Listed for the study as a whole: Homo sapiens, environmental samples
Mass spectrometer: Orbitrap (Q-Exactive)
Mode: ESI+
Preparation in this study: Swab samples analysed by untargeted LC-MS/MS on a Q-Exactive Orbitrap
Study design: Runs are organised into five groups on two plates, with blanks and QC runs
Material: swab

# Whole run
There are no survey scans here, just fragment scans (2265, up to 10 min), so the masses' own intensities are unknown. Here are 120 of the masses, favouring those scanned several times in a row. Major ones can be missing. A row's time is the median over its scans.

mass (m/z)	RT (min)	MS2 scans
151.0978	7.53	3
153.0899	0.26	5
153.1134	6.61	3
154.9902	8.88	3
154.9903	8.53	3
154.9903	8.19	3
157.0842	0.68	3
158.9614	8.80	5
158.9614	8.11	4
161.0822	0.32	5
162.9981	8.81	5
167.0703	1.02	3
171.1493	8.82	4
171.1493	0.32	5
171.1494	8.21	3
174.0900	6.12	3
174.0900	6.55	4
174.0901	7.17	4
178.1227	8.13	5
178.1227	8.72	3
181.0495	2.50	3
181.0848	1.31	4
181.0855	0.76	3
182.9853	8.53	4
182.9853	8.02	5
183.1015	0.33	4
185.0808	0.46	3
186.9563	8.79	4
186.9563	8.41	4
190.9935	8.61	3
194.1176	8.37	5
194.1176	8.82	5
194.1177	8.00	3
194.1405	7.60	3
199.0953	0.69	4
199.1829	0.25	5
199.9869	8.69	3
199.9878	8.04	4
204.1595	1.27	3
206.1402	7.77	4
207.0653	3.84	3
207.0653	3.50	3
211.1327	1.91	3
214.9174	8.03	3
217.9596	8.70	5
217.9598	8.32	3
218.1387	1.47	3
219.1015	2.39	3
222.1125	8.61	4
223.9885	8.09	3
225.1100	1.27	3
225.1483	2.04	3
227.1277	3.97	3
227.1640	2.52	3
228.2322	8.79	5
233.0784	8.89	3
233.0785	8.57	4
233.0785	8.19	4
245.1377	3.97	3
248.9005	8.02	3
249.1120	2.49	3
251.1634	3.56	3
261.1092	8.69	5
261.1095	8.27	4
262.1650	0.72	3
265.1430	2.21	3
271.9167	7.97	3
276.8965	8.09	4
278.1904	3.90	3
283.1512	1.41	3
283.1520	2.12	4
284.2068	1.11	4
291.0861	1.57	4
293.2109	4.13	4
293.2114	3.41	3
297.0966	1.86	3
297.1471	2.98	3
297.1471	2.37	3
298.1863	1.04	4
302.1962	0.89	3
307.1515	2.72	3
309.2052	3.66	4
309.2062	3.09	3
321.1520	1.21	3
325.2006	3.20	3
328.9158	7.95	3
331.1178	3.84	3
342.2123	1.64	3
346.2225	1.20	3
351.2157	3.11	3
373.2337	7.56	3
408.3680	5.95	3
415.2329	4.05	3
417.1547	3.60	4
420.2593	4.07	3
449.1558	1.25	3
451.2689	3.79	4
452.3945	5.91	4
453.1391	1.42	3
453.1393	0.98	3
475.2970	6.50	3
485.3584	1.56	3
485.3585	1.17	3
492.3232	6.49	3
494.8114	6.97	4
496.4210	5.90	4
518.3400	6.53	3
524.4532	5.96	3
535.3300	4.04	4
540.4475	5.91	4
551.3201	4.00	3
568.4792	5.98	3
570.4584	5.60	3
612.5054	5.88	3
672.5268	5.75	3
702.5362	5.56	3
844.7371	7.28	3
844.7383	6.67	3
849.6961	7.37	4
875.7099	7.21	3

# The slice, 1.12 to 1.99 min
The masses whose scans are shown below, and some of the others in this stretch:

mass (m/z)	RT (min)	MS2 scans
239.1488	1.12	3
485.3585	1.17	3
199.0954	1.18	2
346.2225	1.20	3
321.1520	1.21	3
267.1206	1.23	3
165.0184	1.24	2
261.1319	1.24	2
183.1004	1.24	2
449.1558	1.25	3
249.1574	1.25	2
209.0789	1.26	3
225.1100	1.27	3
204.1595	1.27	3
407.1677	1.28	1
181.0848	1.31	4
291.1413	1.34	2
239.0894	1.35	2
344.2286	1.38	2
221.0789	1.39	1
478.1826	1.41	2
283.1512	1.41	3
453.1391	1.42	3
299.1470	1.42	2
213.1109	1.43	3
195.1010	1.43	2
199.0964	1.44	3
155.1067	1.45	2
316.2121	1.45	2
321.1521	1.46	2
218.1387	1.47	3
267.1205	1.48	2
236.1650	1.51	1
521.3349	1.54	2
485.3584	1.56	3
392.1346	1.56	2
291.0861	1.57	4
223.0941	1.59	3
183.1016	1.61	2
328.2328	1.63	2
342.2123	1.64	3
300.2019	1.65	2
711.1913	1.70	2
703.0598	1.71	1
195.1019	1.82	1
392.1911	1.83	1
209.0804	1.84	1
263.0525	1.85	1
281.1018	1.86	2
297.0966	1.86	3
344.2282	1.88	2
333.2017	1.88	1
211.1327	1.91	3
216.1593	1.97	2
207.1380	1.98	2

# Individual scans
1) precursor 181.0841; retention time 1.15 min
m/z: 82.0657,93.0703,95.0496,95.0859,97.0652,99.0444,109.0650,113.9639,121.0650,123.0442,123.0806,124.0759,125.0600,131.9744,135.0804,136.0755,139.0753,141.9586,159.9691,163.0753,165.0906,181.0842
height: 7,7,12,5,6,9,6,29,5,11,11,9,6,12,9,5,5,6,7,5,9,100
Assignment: Tentative composition C8H14NaO3+. This spectrum alone may not be enough to confirm it.

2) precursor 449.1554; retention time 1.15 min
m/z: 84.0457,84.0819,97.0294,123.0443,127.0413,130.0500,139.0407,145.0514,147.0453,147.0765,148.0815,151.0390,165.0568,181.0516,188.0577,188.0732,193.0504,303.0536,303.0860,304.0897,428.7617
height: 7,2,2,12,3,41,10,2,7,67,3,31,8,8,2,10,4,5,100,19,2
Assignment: Likely formula C21H24N2O9 ([M+H]+, ion C21H25N2O9+).
Peak assignments: 123.0443 C7H7O2+; 130.0500 C5H8NO3+; 147.0765 C5H11N2O3+; 151.0390 C8H7O3+; 193.0504 C10H9O4+; 303.0860 C16H15O6+ loss of C5H10N2O3
Structure candidates for C21H24N2O9 [M+H]+, most likely first: NC(=O)CCC(NCc1c(O)cc(O)c2c1OC(c1ccc(O)c(O)c1)C(O)C2)C(=O)O (in silico) 0.15; something else 0.85

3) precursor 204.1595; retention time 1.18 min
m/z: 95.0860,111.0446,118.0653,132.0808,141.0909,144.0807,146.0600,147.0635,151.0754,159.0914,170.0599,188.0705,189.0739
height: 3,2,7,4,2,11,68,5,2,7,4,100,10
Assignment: Tentative composition C10H22NO3+. This scan alone may not settle the call. Some main peaks are unassigned, so the spectrum may be mixed.

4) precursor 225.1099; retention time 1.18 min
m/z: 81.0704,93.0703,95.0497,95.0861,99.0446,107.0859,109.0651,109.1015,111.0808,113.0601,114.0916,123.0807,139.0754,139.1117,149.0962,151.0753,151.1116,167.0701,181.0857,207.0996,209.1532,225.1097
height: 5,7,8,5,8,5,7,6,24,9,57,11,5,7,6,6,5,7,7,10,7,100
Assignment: Tentative composition C10H18NaO4+.
Peak assignments: 81.0704 C6H9+ loss of C4H9NaO4; 93.0703 C7H9+; 95.0497 C6H7O+; 95.0861 C7H11+ loss of C3H7NaO4; 99.0446 C5H7O2+ loss of C5H11NaO2; 107.0859 C8H11+; 109.0651 C7H9O+; 109.1015 C8H13+ loss of C2H5NaO4; 111.0808 C7H11O+ loss of C3H7NaO3; 113.0601 C6H9O2+ loss of C4H9NaO2; 123.0807 C8H11O+; 139.0754 C8H11O2+; 139.1117 C9H15O+ loss of CH3NaO3; 149.0962 C10H13O+; 151.0753 C9H11O2+; 151.1116 C10H15O+; 207.0996 C10H16NaO3+ loss of H2O; 225.1097 precursor
Structure candidates for C10H18O4 [M+Na]+, most likely first: Sebacic acid, O=C(O)CCCCCCCCC(=O)O 0.12; something else 0.88

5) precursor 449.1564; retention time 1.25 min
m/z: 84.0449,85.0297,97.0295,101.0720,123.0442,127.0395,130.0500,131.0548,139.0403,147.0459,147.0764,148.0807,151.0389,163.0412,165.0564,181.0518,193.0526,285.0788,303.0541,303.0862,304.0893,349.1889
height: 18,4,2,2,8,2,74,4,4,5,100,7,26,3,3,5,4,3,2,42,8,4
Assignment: Likely formula C21H24N2O9 ([M+H]+, ion C21H25N2O9+).
Peak assignments: 84.0449 C4H6NO+; 123.0442 C7H7O2+; 130.0500 C5H8NO3+; 147.0764 C5H11N2O3+; 151.0389 C8H7O3+; 303.0862 C16H15O6+ loss of C5H10N2O3
Structure candidates for C21H24N2O9 [M+H]+, most likely first: NC(=O)CCC(NCc1c(O)cc(O)c2c1OC(c1ccc(O)c(O)c1)C(O)C2)C(=O)O (in silico) 0.15; something else 0.85

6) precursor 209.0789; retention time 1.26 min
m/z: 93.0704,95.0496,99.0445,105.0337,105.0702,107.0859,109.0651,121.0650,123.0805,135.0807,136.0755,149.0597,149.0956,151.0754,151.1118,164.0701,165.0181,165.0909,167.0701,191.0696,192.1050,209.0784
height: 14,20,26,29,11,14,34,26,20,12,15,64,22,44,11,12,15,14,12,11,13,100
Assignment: Likely formula C9H14O4 ([M+Na]+, ion C9H14NaO4+). This scan alone may not settle the call.
Peak assignments: 93.0704 C7H9+ loss of C2H5NaO4; 95.0496 C6H7O+ loss of C3H7NaO3; 99.0445 C5H7O2+ loss of C4H7NaO2; 105.0337 C7H5O+; 105.0702 C8H9+; 107.0859 C8H11+ loss of CH3NaO4; 109.0651 C7H9O+ loss of C2H5NaO3; 121.0650 C8H9O+; 123.0805 C8H11O+ loss of CH3NaO3; 135.0807 C9H11O+; 149.0597 C9H9O2+; 151.0754 C9H11O2+; 167.0701 C9H11O3+; 209.0784 precursor

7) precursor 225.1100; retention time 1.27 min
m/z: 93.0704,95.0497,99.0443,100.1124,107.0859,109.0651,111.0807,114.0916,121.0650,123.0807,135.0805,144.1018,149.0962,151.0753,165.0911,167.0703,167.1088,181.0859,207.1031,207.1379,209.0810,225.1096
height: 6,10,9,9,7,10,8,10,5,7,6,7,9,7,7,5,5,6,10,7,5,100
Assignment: Tentative composition C10H18NaO4+. This scan alone may not settle the call.
Peak assignments: 93.0704 C7H9+; 95.0497 C6H7O+; 99.0443 C5H7O2+ loss of C5H11NaO2; 107.0859 C8H11+; 109.0651 C7H9O+; 111.0807 C7H11O+ loss of C3H7NaO3; 121.0650 C8H9O+; 123.0807 C8H11O+; 135.0805 C9H11O+; 149.0962 C10H13O+; 151.0753 C9H11O2+; 165.0911 C10H13O2+; 225.1096 precursor

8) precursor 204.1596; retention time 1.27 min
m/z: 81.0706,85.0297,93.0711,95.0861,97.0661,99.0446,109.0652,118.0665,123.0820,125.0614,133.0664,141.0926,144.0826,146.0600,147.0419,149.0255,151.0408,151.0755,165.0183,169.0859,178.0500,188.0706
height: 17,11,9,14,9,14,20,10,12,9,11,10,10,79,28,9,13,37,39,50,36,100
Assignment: Tentative composition C10H22NO3+. This scan alone may not settle the call. Some main peaks are unassigned, so the spectrum may be mixed.

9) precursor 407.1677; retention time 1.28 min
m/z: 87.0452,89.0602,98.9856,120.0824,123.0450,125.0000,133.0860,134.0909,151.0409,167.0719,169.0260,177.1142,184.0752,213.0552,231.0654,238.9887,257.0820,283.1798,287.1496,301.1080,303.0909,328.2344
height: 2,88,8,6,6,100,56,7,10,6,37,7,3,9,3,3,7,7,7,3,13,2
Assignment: Likely formula C14H31O11P ([M+H]+, ion C14H32O11P+). Class: Organic phosphoric acids and derivatives.
Peak assignments: 89.0602 C4H9O2+; 123.0450 C7H7O2+; 125.0000 C2H6O4P+; 133.0860 C6H13O3+; 169.0260 C4H10O5P+; 213.0552 C13H9O3+
Structure candidates for C14H31O11P [M+H]+, most likely first: O=P(O)(O)OCCOCCOCCOCCOCCOCCOCCO (in silico) 0.20; something else 0.80

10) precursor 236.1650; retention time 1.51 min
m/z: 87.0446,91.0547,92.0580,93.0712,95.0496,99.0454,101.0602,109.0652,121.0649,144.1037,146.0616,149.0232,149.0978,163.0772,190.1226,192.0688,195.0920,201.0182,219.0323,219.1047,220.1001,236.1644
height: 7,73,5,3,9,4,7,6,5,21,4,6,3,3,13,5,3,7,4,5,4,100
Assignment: The ion is C14H22NO2+.
Peak assignments: 87.0446 C4H7O2+ loss of C10H15N; 91.0547 C7H7+ loss of C7H15NO2; 95.0496 C6H7O+ loss of C8H15NO; 101.0602 C5H9O2+ loss of C9H13N; 109.0652 C7H9O+ loss of C7H13NO; 121.0649 C8H9O+ loss of C6H13NO; 190.1226 C12H16NO+ loss of C2H6O; 236.1644 precursor

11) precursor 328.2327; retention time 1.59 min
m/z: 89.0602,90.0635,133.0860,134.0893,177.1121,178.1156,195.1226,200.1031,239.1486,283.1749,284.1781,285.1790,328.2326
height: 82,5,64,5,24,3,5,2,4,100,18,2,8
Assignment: Tentatively CCOCCOCCOCCOCCOCCOCCO (C14H30O7, [M+NH4]+). Class: Organooxygen compounds.
Peak assignments: 89.0602 C4H9O2+; 133.0860 C6H13O3+; 177.1121 C8H17O4+; 195.1226 C8H19O5+ loss of C6H15NO2; 239.1486 C10H23O6+ loss of C4H11NO; 283.1749 C12H27O7+ loss of C2H7N; 328.2326 precursor
Structure candidates for C14H30O7 [M+NH4]+, most likely first: CCOCCOCCOCCOCCOCCOCCO 0.62; something else 0.38

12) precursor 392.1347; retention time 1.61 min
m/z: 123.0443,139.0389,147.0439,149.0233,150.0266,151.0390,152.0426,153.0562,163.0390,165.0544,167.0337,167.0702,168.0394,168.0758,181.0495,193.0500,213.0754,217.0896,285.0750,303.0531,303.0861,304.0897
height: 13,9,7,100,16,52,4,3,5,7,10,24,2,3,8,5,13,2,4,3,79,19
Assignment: Likely formula C19H18O8 ([M+NH4]+, ion C19H22NO8+).
Peak assignments: 123.0443 C7H7O2+; 139.0389 C7H7O3+; 147.0439 C9H7O2+; 149.0233 C8H5O3+; 151.0390 C8H7O3+; 163.0390 C9H7O3+; 165.0544 C9H9O3+; 167.0337 C8H7O4+; 167.0702 C9H11O3+; 181.0495 C9H9O4+; 193.0500 C10H9O4+ loss of C9H13NO4; 213.0754 C10H13O5+ loss of C9H9NO3; 303.0861 C16H15O6+ loss of C3H7NO2

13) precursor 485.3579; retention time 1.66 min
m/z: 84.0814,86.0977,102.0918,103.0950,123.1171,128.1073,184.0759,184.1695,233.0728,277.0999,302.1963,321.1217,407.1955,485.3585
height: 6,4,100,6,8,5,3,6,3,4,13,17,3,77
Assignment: [M+H]+ of C26H48N2O6, probably CC1(C)CC(OC(=O)CCC(=O)OC2CC(C)(C)N(CCO)C(C)(C)C2)CC(C)(C)N1CCO.
Peak assignments: 84.0814 C5H10N+ tetrahydropyridinium (piperidine type); 102.0918 C5H12NO+; 123.1171 C9H15+; 128.1073 C7H14NO+; 184.1695 C11H22NO+; 302.1963 C15H28NO5+ loss of C11H21NO; 485.3585 precursor
Structure candidates for C26H48N2O6 [M+H]+, most likely first: CC1(C)CC(OC(=O)CCC(=O)OC2CC(C)(C)N(CCO)C(C)(C)C2)CC(C)(C)N1CCO 0.71; CCON1C(C)(C)CC(OC(=O)CCC(=O)OC2CC(C)(C)N(OCC)C(C)(C)C2)CC1(C)C 0.04; something else 0.25

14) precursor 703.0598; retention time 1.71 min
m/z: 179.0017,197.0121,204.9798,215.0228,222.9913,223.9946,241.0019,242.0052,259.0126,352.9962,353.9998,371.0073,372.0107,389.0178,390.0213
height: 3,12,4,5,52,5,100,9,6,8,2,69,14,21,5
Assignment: Ranked ion formulas (unconfirmed): C30H23O18S+ 0.12.

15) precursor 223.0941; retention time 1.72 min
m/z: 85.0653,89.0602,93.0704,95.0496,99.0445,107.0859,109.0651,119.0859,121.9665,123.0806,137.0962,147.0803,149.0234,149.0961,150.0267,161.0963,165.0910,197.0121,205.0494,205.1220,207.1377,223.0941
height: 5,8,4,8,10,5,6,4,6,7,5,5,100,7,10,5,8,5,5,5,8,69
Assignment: Tentative composition C10H16NaO4+. This scan alone may not settle the call. Some main peaks are unassigned, so the spectrum may be mixed.

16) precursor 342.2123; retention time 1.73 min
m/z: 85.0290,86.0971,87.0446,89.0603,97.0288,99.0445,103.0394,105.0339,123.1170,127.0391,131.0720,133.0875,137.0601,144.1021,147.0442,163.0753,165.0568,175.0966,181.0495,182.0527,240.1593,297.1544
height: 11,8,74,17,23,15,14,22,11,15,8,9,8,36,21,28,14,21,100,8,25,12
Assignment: Tentative composition C14H32NO8+. This scan alone may not settle the call.
Peak assignments: 85.0290 C4H5O2+; 87.0446 C4H7O2+; 89.0603 C4H9O2+; 97.0288 C5H5O2+; 99.0445 C5H7O2+; 103.0394 C4H7O3+; 105.0339 C7H5O+; 123.1170 C9H15+; 127.0391 C6H7O3+; 137.0601 C8H9O2+; 147.0442 C9H7O2+; 163.0753 C10H11O2+; 175.0966 C8H15O4+; 181.0495 C9H9O4+; 240.1593 C13H22NO3+; 297.1544 C12H25O8+ loss of C2H7N

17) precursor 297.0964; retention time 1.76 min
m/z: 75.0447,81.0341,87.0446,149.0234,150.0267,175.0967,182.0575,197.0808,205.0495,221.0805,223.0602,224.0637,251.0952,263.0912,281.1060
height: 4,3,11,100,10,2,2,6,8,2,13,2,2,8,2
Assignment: The ion is C14H17O7+.
Peak assignments: 87.0446 C4H7O2+; 149.0234 C8H5O3+ loss of C6H12O4; 197.0808 C10H13O4+ loss of C4H4O3; 205.0495 C11H9O4+ loss of C3H8O3; 223.0602 C11H11O5+ loss of C3H6O2

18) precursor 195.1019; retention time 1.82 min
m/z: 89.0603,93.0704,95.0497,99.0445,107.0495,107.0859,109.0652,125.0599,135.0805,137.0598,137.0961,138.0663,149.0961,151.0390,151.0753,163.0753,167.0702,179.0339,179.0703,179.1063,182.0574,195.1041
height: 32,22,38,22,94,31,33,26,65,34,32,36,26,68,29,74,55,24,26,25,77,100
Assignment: Losses from the precursor: C2H4 to 167.0702, CH4O to 163.0753, CH2O2 to 149.0961, C2H4O2 to 135.0805. Low-mass fragments fit 149.0961 C10H13O+, 138.0663 C6H8N3O+, 137.0961 C9H13O+, 135.0805 C9H11O+, 125.0599 C7H9O2+, 109.0652 C7H9O+, 107.0859 C8H11+, 107.0495 C7H7O+, 99.0445 C5H7O2+, 95.0497 C6H7O+, 93.0704 C7H9+, 89.0603 C4H9O2+.

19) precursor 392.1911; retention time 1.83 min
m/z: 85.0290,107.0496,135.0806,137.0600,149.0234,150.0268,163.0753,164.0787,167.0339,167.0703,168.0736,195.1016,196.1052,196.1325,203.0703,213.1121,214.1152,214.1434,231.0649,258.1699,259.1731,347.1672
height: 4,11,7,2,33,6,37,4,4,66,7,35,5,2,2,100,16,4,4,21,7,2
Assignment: The ion is C17H30NO9+.
Peak assignments: 85.0290 C4H5O2+; 107.0496 C7H7O+; 135.0806 C9H11O+; 149.0234 C8H5O3+; 163.0753 C10H11O2+; 167.0703 C9H11O3+; 195.1016 C11H15O3+ loss of C6H15NO6; 213.1121 C11H17O4+ loss of C6H13NO5; 214.1434 C11H20NO3+ loss of C6H10O6; 258.1699 C13H24NO4+ loss of C4H6O5

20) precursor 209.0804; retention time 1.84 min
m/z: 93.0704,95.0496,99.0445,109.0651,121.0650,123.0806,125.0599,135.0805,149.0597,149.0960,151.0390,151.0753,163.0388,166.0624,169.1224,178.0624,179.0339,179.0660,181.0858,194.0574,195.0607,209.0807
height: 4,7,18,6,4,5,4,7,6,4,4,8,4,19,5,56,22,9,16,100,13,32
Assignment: Tentative composition C11H13O4+.
Peak assignments: 93.0704 C7H9+ loss of C4H4O4; 95.0496 C6H7O+ loss of C5H6O3; 99.0445 C5H7O2+ loss of C6H6O2; 109.0651 C7H9O+ loss of C4H4O3; 121.0650 C8H9O+ loss of C3H4O3; 123.0806 C8H11O+ loss of C3H2O3; 125.0599 C7H9O2+ loss of C4H4O2; 135.0805 C9H11O+ loss of C2H2O3; 149.0597 C9H9O2+ loss of C2H4O2; 151.0753 C9H11O2+ loss of C2H2O2; 163.0388 C9H7O3+ loss of C2H6O; 166.0624 C9H10O3+•; 178.0624 C10H10O3+•; 179.0339 C9H7O4+ loss of C2H6; 181.0858 C10H13O3+ loss of CO; 194.0574 C10H10O4+•; 209.0807 precursor

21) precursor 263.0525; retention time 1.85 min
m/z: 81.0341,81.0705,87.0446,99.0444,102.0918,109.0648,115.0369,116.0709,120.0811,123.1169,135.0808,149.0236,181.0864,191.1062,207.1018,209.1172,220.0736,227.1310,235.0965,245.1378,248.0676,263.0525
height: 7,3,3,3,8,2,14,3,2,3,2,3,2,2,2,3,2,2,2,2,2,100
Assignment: Low-mass fragments fit 135.0808 C9H11O+, 116.0709 C5H10NO2+, 109.0648 C7H9O+, 102.0918 C5H12NO+, 99.0444 C5H7O2+, 87.0446 C4H7O2+, 81.0705 C6H9+, 81.0341 C5H5O+.

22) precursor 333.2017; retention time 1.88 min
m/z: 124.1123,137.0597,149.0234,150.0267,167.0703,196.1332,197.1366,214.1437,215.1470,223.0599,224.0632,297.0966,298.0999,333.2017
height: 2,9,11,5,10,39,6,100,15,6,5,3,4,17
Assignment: Ranked ion formulas (unconfirmed): C15H29N2O6+ 0.62. If right, neutral C15H28N2O6, [M+H]+. Under C15H29N2O6+: peaks explained: 214.1437 C11H20NO3+, 196.1332 C11H18NO2+, 167.0703 C9H11O3+, 149.0234 C8H5O3+, 137.0597 C8H9O2+.

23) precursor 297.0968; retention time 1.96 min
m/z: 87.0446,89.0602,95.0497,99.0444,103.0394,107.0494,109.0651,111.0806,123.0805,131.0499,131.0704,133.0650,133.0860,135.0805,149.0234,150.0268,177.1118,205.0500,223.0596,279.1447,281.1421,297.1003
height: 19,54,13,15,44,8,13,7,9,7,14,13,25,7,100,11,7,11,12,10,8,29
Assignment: Tentative composition C14H17O7+.
Peak assignments: 87.0446 C4H7O2+; 89.0602 C4H9O2+; 95.0497 C6H7O+; 99.0444 C5H7O2+ loss of C9H10O5; 103.0394 C4H7O3+ loss of C10H10O4; 107.0494 C7H7O+ loss of C7H10O6; 109.0651 C7H9O+ loss of C7H8O6; 111.0806 C7H11O+ loss of C7H6O6; 123.0805 C8H11O+ loss of C6H6O6; 131.0499 C9H7O+ loss of C5H10O6; 131.0704 C6H11O3+ loss of C8H6O4; 133.0650 C9H9O+ loss of C5H8O6; 133.0860 C6H13O3+ loss of C8H4O4; 135.0805 C9H11O+ loss of C5H6O6; 149.0234 C8H5O3+ loss of C6H12O4; 205.0500 C11H9O4+ loss of C3H8O3; 223.0596 C11H11O5+ loss of C3H6O2; 297.1003 precursor
Structure candidates for C14H16O7 [M+H]+, most likely first: dehypoxanthine futalosine, O=C(O)c1cccc(C(=O)CCC2OC(O)C(O)C2O)c1 0.14; 2-(5-formyloxy-2-hydroxypentoxy)carbonylbenzoic acid, O=COCCCC(O)COC(=O)c1ccccc1C(=O)O 0.05; CCOC(=O)c1ccccc1C(=O)OCCOC(=O)CO 0.04; something else 0.77

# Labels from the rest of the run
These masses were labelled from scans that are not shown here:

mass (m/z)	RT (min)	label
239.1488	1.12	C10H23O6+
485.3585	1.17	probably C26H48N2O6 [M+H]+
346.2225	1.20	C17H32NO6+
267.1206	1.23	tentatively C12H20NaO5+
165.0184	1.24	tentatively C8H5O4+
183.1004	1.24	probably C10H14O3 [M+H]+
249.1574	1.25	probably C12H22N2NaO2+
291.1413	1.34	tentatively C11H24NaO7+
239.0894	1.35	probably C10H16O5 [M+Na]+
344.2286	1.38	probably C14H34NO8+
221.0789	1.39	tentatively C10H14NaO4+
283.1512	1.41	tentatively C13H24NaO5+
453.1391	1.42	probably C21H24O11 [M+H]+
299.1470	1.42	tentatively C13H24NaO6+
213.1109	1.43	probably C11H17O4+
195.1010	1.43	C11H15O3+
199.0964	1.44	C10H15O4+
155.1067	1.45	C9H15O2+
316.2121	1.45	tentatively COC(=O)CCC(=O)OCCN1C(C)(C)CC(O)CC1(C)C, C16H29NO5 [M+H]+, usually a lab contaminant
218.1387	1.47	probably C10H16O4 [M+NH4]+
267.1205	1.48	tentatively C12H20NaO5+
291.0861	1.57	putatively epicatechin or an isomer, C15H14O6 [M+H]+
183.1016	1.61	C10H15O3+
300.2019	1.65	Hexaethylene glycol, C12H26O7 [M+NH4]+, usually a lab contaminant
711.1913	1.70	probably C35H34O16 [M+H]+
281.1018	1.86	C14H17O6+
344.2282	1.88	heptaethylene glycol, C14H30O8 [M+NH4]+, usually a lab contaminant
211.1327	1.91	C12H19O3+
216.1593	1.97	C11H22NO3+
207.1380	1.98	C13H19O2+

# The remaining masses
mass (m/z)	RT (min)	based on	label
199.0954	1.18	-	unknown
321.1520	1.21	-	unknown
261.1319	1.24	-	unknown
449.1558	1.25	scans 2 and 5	probably C21H24N2O9 [M+H]+
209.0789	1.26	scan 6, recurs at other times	probably C9H14O4 [M+Na]+ (perhaps background, or a peak's tail)
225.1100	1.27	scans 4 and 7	tentatively C10H18NaO4+
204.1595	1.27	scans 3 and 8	tentatively C10H22NO3+ (the spectrum may be mixed)
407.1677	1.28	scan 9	probably C14H31O11P [M+H]+
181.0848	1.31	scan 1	tentatively C8H14NaO3+
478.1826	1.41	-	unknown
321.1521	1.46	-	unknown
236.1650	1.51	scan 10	C14H22NO2+
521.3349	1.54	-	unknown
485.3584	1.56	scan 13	likely CC1(C)CC(OC(=O)CCC(=O)OC2CC(C)(C)N(CCO)C(C)(C)C2)CC(C)(C)N1CCO, C26H48N2O6 [M+H]+, usually a lab contaminant
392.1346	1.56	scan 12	probably C19H18O8 [M+NH4]+
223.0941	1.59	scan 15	tentatively C10H16NaO4+ (the spectrum may be mixed)
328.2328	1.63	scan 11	tentatively CCOCCOCCOCCOCCOCCOCCO, C14H30O7 [M+NH4]+, usually a lab contaminant
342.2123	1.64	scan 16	tentatively C14H32NO8+
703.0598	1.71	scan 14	unknown
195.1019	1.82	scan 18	unknown
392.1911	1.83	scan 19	C17H30NO9+
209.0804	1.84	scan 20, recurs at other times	tentatively C11H13O4+ (perhaps background, or a peak's tail)
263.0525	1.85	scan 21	unknown
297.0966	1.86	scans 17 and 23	C14H17O7+
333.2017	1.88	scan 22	unknown